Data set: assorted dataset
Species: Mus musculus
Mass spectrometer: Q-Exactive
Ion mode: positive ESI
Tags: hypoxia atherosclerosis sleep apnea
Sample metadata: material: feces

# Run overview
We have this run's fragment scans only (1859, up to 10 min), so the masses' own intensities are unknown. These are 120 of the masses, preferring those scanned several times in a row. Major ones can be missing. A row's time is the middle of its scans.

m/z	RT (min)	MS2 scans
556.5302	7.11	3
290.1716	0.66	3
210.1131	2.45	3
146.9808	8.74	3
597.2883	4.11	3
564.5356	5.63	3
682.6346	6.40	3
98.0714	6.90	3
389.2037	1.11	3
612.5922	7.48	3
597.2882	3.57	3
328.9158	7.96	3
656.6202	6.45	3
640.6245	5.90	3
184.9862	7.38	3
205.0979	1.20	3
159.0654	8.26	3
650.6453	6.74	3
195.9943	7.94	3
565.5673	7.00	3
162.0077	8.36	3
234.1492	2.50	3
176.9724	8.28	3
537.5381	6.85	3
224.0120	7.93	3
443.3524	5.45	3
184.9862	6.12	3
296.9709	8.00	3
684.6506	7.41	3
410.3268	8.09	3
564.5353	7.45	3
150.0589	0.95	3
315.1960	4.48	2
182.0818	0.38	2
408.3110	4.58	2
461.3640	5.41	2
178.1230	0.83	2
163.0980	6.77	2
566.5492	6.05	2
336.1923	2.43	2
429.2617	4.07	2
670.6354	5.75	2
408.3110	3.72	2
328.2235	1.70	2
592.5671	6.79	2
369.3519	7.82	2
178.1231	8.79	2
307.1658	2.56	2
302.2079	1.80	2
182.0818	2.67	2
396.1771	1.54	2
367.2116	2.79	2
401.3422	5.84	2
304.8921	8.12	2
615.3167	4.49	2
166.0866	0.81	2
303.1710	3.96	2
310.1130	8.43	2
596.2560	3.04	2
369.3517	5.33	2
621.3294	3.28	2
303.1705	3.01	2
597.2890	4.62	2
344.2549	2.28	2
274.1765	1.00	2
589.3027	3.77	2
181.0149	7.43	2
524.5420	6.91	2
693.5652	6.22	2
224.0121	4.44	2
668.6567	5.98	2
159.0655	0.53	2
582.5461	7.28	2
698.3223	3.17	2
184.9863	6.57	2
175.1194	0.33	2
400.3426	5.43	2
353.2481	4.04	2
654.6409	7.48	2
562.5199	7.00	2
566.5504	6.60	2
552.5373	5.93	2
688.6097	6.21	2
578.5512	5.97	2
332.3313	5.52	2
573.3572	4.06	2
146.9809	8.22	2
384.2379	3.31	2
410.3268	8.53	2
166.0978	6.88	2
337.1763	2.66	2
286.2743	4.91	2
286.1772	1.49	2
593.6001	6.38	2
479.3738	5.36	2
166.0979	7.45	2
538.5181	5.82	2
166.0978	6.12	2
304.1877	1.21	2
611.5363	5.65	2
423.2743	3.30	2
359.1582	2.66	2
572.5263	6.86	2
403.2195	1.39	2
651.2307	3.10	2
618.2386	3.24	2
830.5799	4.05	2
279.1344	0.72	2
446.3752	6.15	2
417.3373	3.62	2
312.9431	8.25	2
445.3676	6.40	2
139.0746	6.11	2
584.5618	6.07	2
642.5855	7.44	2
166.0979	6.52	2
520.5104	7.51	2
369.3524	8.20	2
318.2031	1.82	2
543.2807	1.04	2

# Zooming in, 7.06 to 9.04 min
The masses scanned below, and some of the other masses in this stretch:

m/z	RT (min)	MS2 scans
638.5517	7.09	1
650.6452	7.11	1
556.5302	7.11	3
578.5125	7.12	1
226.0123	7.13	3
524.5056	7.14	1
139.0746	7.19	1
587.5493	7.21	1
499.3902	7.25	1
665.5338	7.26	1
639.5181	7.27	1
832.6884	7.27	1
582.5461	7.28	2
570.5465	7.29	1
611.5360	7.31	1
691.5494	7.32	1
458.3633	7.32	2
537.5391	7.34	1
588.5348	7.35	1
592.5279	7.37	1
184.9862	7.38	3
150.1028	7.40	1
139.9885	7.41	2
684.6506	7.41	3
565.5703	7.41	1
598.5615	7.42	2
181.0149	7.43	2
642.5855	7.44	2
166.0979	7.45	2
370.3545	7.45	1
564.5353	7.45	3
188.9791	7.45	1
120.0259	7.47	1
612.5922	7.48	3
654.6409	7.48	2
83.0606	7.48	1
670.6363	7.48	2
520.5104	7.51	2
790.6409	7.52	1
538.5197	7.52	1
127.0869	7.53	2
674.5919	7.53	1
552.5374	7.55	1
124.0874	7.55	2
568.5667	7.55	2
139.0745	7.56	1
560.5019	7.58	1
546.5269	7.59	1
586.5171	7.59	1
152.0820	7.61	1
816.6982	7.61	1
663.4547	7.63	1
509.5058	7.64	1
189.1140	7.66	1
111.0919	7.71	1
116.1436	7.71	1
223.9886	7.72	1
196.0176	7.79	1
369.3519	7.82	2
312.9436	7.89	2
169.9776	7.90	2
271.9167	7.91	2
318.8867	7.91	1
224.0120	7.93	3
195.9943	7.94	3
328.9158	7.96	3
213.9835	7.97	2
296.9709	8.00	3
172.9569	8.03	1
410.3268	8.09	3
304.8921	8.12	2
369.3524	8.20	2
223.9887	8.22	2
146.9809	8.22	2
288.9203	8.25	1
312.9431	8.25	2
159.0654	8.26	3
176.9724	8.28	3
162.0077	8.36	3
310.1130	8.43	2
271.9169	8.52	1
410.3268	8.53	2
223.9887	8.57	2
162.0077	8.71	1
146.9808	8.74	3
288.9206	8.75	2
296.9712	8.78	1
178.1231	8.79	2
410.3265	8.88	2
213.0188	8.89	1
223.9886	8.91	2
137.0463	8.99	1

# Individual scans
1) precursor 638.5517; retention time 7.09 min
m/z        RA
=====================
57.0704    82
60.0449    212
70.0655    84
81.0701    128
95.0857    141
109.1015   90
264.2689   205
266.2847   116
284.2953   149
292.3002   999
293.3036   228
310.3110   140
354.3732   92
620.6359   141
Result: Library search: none. Tentative formulas, best first: C42H72NO3+ 0.64. If C42H72NO3+: assigned ions: 354.3732 C23H48NO+, 310.3110 C20H40NO+, 292.3002 C20H38N+, 284.2953 C18H38NO+, 266.2847 C18H36N+, 264.2689 C18H34N+, 109.1015 C8H13+, 95.0857 C7H11+, 81.0701 C6H9+, 70.0655 C4H8N+, 60.0449 C2H6NO+, 57.0704 C4H9+.

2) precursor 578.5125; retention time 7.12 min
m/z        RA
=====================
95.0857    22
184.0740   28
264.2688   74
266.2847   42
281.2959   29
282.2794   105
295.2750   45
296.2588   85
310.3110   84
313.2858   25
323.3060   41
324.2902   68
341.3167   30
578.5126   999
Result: Tentatively the lipid Cer 34:0;O3 (C34H69NO4, [M+Na]+). Another ion of the same compound would help confirm this. Estimated probability 0.66.
Annotated peaks:
578.5126: C34H69NNaO4+ (precursor)
324.2902: C20H38NO2+
310.3110: C20H40NO+
296.2588: C18H34NO2+
282.2794: C18H36NO+
266.2847: C18H36N+
264.2688: C18H34N+
95.0857: C7H11+

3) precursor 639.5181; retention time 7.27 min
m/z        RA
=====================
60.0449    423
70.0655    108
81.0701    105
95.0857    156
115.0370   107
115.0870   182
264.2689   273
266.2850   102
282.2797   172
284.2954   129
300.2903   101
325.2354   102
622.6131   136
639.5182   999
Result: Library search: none. No confident formula. Fragments with one fitting formula: 115.0870 C5H11N2O+, 95.0857 C7H11+, 81.0701 C6H9+, 70.0655 C4H8N+, 60.0449 C2H6NO+. Possible markers: 70.0655 (proline immonium).

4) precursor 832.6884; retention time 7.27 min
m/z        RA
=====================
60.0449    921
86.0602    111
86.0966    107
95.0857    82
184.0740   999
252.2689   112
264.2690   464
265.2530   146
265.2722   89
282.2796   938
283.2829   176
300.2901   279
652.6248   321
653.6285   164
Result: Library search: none. No confident formula. Losses from the precursor: C6H12O6 to 652.6248. Fragments with one fitting formula: 95.0857 C7H11+, 86.0966 C5H12N+, 86.0602 C4H8NO+, 60.0449 C2H6NO+.

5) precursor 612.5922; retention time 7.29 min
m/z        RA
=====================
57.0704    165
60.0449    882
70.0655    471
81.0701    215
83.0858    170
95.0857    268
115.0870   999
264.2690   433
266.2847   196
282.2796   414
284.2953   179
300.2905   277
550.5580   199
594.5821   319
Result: Ion formula C38H78NO4+; adduct and structure open. Estimated probability 0.91.
Annotated peaks:
594.5821: C38H76NO3+
550.5580: C36H72NO2+
300.2905: C18H38NO2+
284.2953: C18H38NO+
282.2796: C18H36NO+
266.2847: C18H36N+
264.2690: C18H34N+
95.0857: C7H11+
83.0858: C6H11+
81.0701: C6H9+
70.0655: C4H8N+
60.0449: C2H6NO+
57.0704: C4H9+

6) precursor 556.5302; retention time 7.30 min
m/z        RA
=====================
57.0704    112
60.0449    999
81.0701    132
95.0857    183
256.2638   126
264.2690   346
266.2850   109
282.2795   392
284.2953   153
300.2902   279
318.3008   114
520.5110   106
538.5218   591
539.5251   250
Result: Elutes with scan 2, and together they fit one molecule, C34H69NO4, as [M+Na]+ there and [M+H]+ here. Likely the lipid Cer 34:0;O3 (C34H69NO4, [M+H]+). Estimated probability 0.71.
Annotated peaks:
538.5218: C34H68NO3+
520.5110: C34H66NO2+
318.3008: C18H40NO3+
300.2902: C18H38NO2+
284.2953: C18H38NO+
282.2795: C18H36NO+
266.2850: C18H36N+
264.2690: C18H34N+
256.2638: C16H34NO+
95.0857: C7H11+
81.0701: C6H9+
60.0449: C2H6NO+
57.0704: C4H9+

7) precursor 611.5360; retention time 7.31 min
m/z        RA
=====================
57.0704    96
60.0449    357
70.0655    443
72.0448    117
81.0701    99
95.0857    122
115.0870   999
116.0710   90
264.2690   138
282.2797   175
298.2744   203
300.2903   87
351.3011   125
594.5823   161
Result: [M+H]+ of C36H70N2O5; a weak lead is 5-amino-2-(9-tridecanoyloxyoctadecanoylamino)pentanoic acid, CCCCCCCCCCCCC(=O)OC(CCCCCCCCC)CCCCCCCC(=O)NC(CCCN)C(=O)O or something close to it. Estimated probability 0.51. Likely class: Carboxylic acids and derivatives.
Annotated peaks:
351.3011: C21H39N2O2+
300.2903: C18H38NO2+
298.2744: C18H36NO2+
282.2797: C18H36NO+
264.2690: C18H34N+
116.0710: C5H10NO2+
115.0870: C5H11N2O+
95.0857: C7H11+
81.0701: C6H9+
72.0448: C3H6NO+
70.0655: C4H8N+
60.0449: C2H6NO+
57.0704: C4H9+

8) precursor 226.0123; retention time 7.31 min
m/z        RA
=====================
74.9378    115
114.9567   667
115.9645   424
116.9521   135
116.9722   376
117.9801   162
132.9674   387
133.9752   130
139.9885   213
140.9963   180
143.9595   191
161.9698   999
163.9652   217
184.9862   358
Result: Reads as inorganic or metal-containing ion. Estimated probability 0.80.

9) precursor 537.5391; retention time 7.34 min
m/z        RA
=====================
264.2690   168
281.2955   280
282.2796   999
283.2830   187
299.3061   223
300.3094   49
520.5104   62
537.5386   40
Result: [M+H]+ of C34H68N2O2; a weak lead is N-[2-(hexadecanoylamino)ethyl]hexadecanamide, CCCCCCCCCCCCCCCC(=O)NCCNC(=O)CCCCCCCCCCCCCCC or something close to it. Estimated probability 0.70. Likely class: Fatty Acyls.
Annotated peaks:
537.5386: C34H69N2O2+ (precursor)
520.5104: C34H66NO2+
299.3061: C18H39N2O+
282.2796: C18H36NO+
281.2955: C18H37N2+
264.2690: C18H34N+

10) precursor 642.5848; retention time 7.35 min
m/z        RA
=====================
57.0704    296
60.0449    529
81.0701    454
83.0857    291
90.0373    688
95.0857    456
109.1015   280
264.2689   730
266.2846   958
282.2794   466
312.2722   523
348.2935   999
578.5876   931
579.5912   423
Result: C39H80NO3S+; most likely C39H79NO3S as [M+H]+. No structure assigned. Estimated probability 0.82.
Annotated peaks:
578.5876: C38H76NO2+
348.2935: C19H42NO2S+
312.2722: C19H38NS+
282.2794: C18H36NO+
266.2846: C18H36N+
264.2689: C18H34N+
109.1015: C8H13+
95.0857: C7H11+
90.0373: C3H8NS+
83.0857: C6H11+
81.0701: C6H9+
60.0449: C2H6NO+
57.0704: C4H9+

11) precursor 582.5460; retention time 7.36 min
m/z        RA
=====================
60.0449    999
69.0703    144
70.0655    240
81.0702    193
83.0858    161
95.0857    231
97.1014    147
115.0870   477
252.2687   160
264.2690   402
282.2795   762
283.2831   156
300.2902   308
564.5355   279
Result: Tentatively the lipid Cer 36:1;O3 (C36H71NO4, [M+H]+). Estimated probability 0.62.
Annotated peaks:
564.5355: C36H70NO3+
300.2902: C18H38NO2+
282.2795: C18H36NO+
264.2690: C18H34N+
252.2687: C17H34N+
97.1014: C7H13+
95.0857: C7H11+
83.0858: C6H11+
81.0702: C6H9+
70.0655: C4H8N+
69.0703: C5H9+
60.0449: C2H6NO+

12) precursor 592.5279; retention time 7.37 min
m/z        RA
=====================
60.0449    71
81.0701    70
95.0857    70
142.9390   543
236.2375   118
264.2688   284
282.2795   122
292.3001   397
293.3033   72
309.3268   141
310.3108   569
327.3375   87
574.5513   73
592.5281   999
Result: Likely the lipid Cer 35:0;O3 (C35H71NO4, [M+Na]+). Another ion of the same compound would help confirm this. Estimated probability 0.85.
Annotated peaks:
592.5281: C35H71NNaO4+ (precursor)
310.3108: C20H40NO+
292.3001: C20H38N+
282.2795: C18H36NO+
264.2688: C18H34N+
236.2375: C16H30N+
95.0857: C7H11+
81.0701: C6H9+
60.0449: C2H6NO+

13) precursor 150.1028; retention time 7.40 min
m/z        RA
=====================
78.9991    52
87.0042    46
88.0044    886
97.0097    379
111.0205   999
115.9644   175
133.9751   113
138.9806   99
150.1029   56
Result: Best ion formula, uncertain: C8H12N3+. This spectrum alone may not be enough to confirm it. Some main peaks are unassigned, so the spectrum may be mixed.

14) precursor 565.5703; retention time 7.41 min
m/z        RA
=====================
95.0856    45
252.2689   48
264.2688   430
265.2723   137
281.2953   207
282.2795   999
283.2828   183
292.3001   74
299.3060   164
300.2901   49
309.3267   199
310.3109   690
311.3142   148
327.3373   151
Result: [M+H]+ of C36H72N2O2; probably N-[2-(hexadecanoylamino)ethyl]octadecanamide, CCCCCCCCCCCCCCCCCC(=O)NCCNC(=O)CCCCCCCCCCCCCCC or a near isomer. Estimated probability 0.70.
Annotated peaks:
327.3373: C20H43N2O+
310.3109: C20H40NO+
309.3267: C20H41N2+
300.2901: C18H38NO2+
299.3060: C18H39N2O+
292.3001: C20H38N+
282.2795: C18H36NO+
281.2953: C18H37N2+
264.2688: C18H34N+
252.2689: C17H34N+
95.0856: C7H11+

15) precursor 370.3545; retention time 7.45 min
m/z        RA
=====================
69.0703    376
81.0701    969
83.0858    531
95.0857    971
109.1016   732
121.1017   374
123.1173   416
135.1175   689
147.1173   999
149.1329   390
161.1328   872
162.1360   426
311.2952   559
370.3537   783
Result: Best ion formula, uncertain: C27H45+. The selected precursor is its M+1 isotope peak. Estimated probability 0.89.

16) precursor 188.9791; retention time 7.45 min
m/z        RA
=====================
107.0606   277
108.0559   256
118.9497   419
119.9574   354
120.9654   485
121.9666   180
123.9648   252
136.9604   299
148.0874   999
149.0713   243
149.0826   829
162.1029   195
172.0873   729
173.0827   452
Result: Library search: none. No confident formula.

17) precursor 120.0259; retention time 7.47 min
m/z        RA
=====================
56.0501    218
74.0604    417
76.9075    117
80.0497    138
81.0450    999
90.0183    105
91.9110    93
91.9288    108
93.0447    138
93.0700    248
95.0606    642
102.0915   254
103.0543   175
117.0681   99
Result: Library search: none. No confident formula.

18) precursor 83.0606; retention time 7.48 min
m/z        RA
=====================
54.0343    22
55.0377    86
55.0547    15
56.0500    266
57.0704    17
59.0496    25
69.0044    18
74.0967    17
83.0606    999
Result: C4H7N2+; most likely C4H6N2 as [M+H]+. No structure assigned. This scan alone may not settle the call. Estimated probability 0.91.
Chance of each structure for C4H6N2 [M+H]+:
1-Methylimidazole, Cn1ccnc1 0.33
4-methylimidazole, Cc1cnc[nH]1 0.06
other 0.61
Annotated peaks:
83.0606: C4H7N2+ (precursor)
56.0500: C3H6N+
54.0343: C3H4N+

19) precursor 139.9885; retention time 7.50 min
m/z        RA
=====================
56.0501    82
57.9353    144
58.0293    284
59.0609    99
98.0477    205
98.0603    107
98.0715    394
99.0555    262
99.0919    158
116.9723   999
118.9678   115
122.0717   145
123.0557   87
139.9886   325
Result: Reads as inorganic or metal-containing ion. This scan alone may not settle the call. Estimated probability 0.78.

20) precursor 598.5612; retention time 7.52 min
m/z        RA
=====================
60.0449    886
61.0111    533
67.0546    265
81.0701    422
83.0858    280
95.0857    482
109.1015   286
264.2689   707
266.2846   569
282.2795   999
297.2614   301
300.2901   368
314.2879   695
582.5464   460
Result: Best ion formula, uncertain: C37H76NO2S+. Estimated probability 0.62.
Annotated peaks:
314.2879: C19H40NS+
300.2901: C18H38NO2+
297.2614: C19H37S+
282.2795: C18H36NO+
266.2846: C18H36N+
264.2689: C18H34N+
109.1015: C8H13+
95.0857: C7H11+
83.0858: C6H11+
81.0701: C6H9+
67.0546: C5H7+
61.0111: C2H5S+
60.0449: C2H6NO+

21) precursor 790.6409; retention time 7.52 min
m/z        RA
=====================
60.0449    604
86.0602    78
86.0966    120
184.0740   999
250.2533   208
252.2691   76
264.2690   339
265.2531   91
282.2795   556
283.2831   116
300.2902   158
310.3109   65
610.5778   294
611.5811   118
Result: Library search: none. No confident formula. Losses from the precursor: C6H12O6 to 610.5778. Fragments with one fitting formula: 86.0966 C5H12N+, 86.0602 C4H8NO+, 60.0449 C2H6NO+.

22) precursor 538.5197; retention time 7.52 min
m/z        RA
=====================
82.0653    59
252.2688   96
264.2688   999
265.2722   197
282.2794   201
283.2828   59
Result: The fragments point to ceramide: Cer 18:1;O2/16:0, C34H67NO3, [M+H]+.
Annotated peaks:
282.2794: C18H36NO+
264.2688: C18H34N+
252.2688: C17H34N+
82.0653: C5H8N+

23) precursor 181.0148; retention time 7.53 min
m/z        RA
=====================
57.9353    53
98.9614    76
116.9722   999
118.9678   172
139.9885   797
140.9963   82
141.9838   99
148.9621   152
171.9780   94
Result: Reads as inorganic or metal-containing ion. Estimated probability 0.80.

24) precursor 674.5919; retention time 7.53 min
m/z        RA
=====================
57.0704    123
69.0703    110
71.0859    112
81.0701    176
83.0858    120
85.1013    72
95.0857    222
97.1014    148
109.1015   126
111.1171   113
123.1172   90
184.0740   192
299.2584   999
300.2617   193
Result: Best ion formula, uncertain: C39H80NO7+.
Annotated peaks:
299.2584: C18H35O3+
123.1172: C9H15+
111.1171: C8H15+
109.1015: C8H13+
97.1014: C7H13+
95.0857: C7H11+
85.1013: C6H13+
83.0858: C6H11+
81.0701: C6H9+
71.0859: C5H11+
69.0703: C5H9+
57.0704: C4H9+

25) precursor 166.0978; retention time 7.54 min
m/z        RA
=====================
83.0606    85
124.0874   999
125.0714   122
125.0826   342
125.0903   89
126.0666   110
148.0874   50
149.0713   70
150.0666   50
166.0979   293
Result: C8H12N3O+; most likely C8H11N3O as [M+H]+. No structure assigned. Estimated probability 0.88.
Chance of each structure for C8H11N3O [M+H]+:
N-(2,5-dimethylpyrimidin-4-yl)acetamide, CC(=O)Nc1nc(C)ncc1C (in silico) 0.09
CC(=O)Nc1cnc(C)nc1C (in silico) 0.04
CC(=O)Nc1nc(C)cnc1C (in silico) 0.04
other 0.83
Annotated peaks:
166.0979: C8H12N3O+ (precursor)
150.0666: C7H8N3O+
149.0713: C8H9N2O+
148.0874: C8H10N3+
126.0666: C5H8N3O+
125.0714: C6H9N2O+
124.0874: C6H10N3+
83.0606: C4H7N2+

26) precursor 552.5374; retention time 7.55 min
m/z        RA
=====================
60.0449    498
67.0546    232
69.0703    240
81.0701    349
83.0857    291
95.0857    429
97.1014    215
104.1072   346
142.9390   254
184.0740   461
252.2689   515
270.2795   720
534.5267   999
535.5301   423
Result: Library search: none. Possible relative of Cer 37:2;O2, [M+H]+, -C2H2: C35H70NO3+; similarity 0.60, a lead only. Tentative formulas, best first: C35H70NO3+ 0.87. If right, neutral C35H69NO3, [M+H]+. If C35H70NO3+: peaks explained: 534.5267 C35H68NO2+, 270.2795 C17H36NO+, 252.2689 C17H34N+, 104.1072 C5H14NO+, 97.1014 C7H13+, 95.0857 C7H11+, 83.0857 C6H11+, 81.0701 C6H9+, 69.0703 C5H9+, 67.0546 C5H7+, 60.0449 C2H6NO+. Losses from the precursor: H2O to 534.5267.

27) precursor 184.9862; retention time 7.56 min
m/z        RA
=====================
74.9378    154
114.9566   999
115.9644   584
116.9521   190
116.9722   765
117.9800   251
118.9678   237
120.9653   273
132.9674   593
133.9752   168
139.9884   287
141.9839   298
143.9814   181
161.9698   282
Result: Reads as inorganic or metal-containing ion. Estimated probability 0.80.

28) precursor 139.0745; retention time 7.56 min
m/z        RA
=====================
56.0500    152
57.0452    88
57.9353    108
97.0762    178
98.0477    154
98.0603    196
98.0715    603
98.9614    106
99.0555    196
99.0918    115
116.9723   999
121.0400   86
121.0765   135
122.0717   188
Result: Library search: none. No confident formula. Fragments with one fitting formula: 122.0717 C6H8N3+, 99.0555 C4H7N2O+, 98.0715 C4H8N3+, 98.0603 C5H8NO+, 97.0762 C5H9N2+.

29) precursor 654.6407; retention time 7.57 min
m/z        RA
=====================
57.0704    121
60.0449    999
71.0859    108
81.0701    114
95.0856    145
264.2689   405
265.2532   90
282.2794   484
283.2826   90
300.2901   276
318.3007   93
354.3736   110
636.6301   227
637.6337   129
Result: Tentatively the lipid Cer 41:0;O3 (C41H83NO4, [M+H]+). Estimated probability 0.58.
Annotated peaks:
636.6301: C41H82NO3+
354.3736: C23H48NO+
318.3007: C18H40NO3+
300.2901: C18H38NO2+
282.2794: C18H36NO+
265.2532: C18H33O+
264.2689: C18H34N+
95.0856: C7H11+
81.0701: C6H9+
71.0859: C5H11+
60.0449: C2H6NO+
57.0704: C4H9+

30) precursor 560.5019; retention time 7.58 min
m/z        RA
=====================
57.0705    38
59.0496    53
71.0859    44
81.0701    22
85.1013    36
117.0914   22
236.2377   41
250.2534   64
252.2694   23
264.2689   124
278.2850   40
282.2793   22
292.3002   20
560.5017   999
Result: Appears at about the same time as scan 22, and together they fit one molecule, C34H67NO3, as [M+H]+ there and [M+Na]+ here. The ion is then C34H67NNaO3+.
Annotated peaks:
560.5017: C34H67NNaO3+ (precursor)
292.3002: C20H38N+
282.2793: C18H36NO+
278.2850: C19H36N+
264.2689: C18H34N+
252.2694: C17H34N+
250.2534: C17H32N+
236.2377: C16H30N+
117.0914: C6H13O2+
85.1013: C6H13+
81.0701: C6H9+
71.0859: C5H11+
59.0496: C3H7O+
57.0705: C4H9+

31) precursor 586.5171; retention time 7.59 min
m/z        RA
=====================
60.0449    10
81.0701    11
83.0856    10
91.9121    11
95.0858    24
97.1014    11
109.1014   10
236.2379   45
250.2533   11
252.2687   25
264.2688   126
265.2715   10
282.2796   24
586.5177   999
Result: Tentatively the lipid Cer 36:2;O2 (C36H69NO3, [M+Na]+). Estimated probability 0.52.
Annotated peaks:
586.5177: C36H69NNaO3+ (precursor)
282.2796: C18H36NO+
264.2688: C18H34N+
252.2687: C17H34N+
250.2533: C17H32N+
236.2379: C16H30N+
109.1014: C8H13+
97.1014: C7H13+
95.0858: C7H11+
83.0856: C6H11+
81.0701: C6H9+
60.0449: C2H6NO+

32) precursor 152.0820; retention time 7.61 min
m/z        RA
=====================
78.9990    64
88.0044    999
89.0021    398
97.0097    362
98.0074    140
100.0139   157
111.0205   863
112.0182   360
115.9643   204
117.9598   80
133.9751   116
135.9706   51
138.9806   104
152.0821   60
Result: Ion formula C7H10N3O+; adduct and structure open. This scan alone may not settle the call. Some main peaks are unassigned, so the spectrum may be mixed.

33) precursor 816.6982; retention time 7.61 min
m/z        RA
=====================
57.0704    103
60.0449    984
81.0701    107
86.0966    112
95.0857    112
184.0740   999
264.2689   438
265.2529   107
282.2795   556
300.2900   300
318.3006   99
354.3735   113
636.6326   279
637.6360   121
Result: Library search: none. No confident formula. Fragments with one fitting formula: 95.0857 C7H11+, 86.0966 C5H12N+, 81.0701 C6H9+, 60.0449 C2H6NO+, 57.0704 C4H9+.

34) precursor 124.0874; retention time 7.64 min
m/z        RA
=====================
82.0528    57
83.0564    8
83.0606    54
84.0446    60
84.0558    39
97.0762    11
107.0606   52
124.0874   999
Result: Ion formula C6H10N3+; adduct and structure open. This scan alone may not settle the call. Estimated probability 0.93.
Annotated peaks:
124.0874: C6H10N3+ (precursor)
107.0606: C6H7N2+
97.0762: C5H9N2+
84.0558: C3H6N3+
83.0606: C4H7N2+

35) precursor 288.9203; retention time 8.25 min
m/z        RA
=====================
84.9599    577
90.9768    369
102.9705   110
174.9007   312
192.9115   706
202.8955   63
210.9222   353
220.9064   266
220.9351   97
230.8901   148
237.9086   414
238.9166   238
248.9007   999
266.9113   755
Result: Reads as inorganic or metal-containing ion. Estimated probability 0.80.

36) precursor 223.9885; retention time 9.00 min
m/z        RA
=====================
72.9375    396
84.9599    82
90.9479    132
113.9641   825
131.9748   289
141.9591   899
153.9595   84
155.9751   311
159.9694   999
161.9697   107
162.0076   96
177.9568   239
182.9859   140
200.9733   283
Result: Reads as inorganic or metal-containing ion. Estimated probability 0.80.

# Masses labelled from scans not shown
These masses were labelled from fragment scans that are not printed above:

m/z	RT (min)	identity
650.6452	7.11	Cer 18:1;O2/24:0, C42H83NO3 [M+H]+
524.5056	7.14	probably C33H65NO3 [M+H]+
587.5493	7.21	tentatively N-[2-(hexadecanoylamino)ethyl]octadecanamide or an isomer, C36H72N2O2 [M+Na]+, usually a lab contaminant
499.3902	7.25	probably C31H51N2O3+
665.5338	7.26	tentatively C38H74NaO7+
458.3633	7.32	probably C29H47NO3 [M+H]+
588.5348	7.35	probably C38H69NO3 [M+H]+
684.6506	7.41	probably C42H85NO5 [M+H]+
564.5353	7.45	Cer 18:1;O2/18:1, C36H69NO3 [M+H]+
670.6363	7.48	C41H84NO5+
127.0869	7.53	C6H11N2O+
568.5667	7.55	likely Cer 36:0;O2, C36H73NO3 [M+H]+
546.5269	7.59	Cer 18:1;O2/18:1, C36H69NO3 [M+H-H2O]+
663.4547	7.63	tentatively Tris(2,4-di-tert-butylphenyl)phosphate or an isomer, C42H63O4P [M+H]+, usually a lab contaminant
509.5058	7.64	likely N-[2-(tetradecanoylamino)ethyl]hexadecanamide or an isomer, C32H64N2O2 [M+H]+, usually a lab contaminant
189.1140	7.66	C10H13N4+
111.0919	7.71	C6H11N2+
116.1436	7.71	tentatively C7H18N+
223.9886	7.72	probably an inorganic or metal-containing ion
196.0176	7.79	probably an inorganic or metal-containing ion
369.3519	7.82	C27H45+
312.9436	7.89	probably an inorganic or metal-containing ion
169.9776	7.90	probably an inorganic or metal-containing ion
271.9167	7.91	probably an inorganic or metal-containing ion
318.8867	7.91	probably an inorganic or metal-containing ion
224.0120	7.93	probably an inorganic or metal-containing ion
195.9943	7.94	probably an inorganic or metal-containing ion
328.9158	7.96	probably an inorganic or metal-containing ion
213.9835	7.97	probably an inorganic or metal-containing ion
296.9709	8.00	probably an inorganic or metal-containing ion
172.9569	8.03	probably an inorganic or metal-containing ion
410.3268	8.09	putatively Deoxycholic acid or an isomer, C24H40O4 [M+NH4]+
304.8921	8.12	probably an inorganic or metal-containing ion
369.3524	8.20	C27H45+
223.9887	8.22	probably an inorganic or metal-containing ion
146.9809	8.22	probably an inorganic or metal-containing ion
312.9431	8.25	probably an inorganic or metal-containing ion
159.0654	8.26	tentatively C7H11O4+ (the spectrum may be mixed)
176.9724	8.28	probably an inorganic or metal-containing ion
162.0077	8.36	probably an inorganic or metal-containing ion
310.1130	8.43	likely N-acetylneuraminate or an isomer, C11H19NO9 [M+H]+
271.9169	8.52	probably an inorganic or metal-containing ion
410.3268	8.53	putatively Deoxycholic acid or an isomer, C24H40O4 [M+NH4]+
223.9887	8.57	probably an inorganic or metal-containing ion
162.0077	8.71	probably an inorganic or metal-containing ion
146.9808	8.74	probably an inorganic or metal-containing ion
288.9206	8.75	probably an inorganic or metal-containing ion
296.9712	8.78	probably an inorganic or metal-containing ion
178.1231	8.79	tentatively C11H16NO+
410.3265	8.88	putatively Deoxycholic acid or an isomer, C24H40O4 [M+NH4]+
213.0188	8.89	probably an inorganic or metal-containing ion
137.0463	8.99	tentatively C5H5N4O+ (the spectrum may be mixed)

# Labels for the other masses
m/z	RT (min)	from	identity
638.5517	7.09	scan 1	unassigned
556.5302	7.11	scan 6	likely Cer 34:0;O3, C34H69NO4 [M+H]+
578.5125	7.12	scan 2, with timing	probably [M+Na]+ of the molecule that gives 556.5302 (likely Cer 34:0;O3)
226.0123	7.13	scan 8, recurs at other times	probably an inorganic or metal-containing ion (perhaps background, or a peak's tail)
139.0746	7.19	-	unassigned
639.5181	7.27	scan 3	unassigned
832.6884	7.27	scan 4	unassigned
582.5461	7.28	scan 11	tentatively Cer 36:1;O3, C36H71NO4 [M+H]+
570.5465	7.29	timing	probably [M+H]+ of the molecule that gives 592.5279 (likely Cer 35:0;O3)
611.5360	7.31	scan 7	tentatively 5-amino-2-(9-tridecanoyloxyoctadecanoylamino)pentanoic acid or an isomer, C36H70N2O5 [M+H]+
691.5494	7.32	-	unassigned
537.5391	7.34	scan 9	tentatively N-[2-(hexadecanoylamino)ethyl]hexadecanamide or an isomer, C34H68N2O2 [M+H]+, usually a lab contaminant
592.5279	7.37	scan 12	likely Cer 35:0;O3, C35H71NO4 [M+Na]+
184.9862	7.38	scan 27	probably an inorganic or metal-containing ion
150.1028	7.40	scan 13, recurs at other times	tentatively C8H12N3+ (the spectrum may be mixed) (perhaps background, or a peak's tail)
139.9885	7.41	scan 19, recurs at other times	probably an inorganic or metal-containing ion (perhaps background, or a peak's tail)
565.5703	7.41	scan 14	likely N-[2-(hexadecanoylamino)ethyl]octadecanamide or an isomer, C36H72N2O2 [M+H]+, usually a lab contaminant
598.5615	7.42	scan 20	tentatively C37H76NO2S+
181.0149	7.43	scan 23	probably an inorganic or metal-containing ion
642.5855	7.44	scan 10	probably C39H79NO3S [M+H]+
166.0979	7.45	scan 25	probably C8H11N3O [M+H]+
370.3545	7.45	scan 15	perhaps an isotope peak of C27H45+
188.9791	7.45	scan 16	unassigned
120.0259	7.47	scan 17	unassigned
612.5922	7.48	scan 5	C38H78NO4+
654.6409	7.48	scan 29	tentatively Cer 41:0;O3, C41H83NO4 [M+H]+
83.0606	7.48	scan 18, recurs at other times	probably C4H6N2 [M+H]+ (perhaps background, or a peak's tail)
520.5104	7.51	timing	probably [M+H-H2O]+ of the molecule that gives 538.5197 (Cer 18:1;O2/16:0)
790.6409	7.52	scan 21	unassigned
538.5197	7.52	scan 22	Cer 18:1;O2/16:0, C34H67NO3 [M+H]+
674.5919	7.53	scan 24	tentatively C39H80NO7+
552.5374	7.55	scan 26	unassigned
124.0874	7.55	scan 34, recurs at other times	probably C6H10N3+ (perhaps background, or a peak's tail)
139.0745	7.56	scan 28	unassigned
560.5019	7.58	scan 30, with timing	probably [M+Na]+ of the molecule that gives 538.5197 (Cer 18:1;O2/16:0)
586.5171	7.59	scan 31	tentatively Cer 36:2;O2, C36H69NO3 [M+Na]+
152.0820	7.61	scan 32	probably C7H10N3O+ (the spectrum may be mixed)
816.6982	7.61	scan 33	unassigned
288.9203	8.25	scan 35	probably an inorganic or metal-containing ion
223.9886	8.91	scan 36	probably an inorganic or metal-containing ion

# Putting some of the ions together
- At 7.11 min, 2 masses probably come from one molecule, likely Cer 34:0;O3 (C34H69NO4): 556.5302 [M+H]+ and 578.5125 [M+Na]+.
- At 7.37 min, 2 masses probably come from one molecule, likely Cer 35:0;O3 (C35H71NO4): 592.5279 [M+Na]+ and 570.5465 [M+H]+.
- At 7.52 min, 3 masses probably come from one molecule, Cer 18:1;O2/16:0 (C34H67NO3): 538.5197 [M+H]+, 560.5019 [M+Na]+ and 520.5104 [M+H-H2O]+.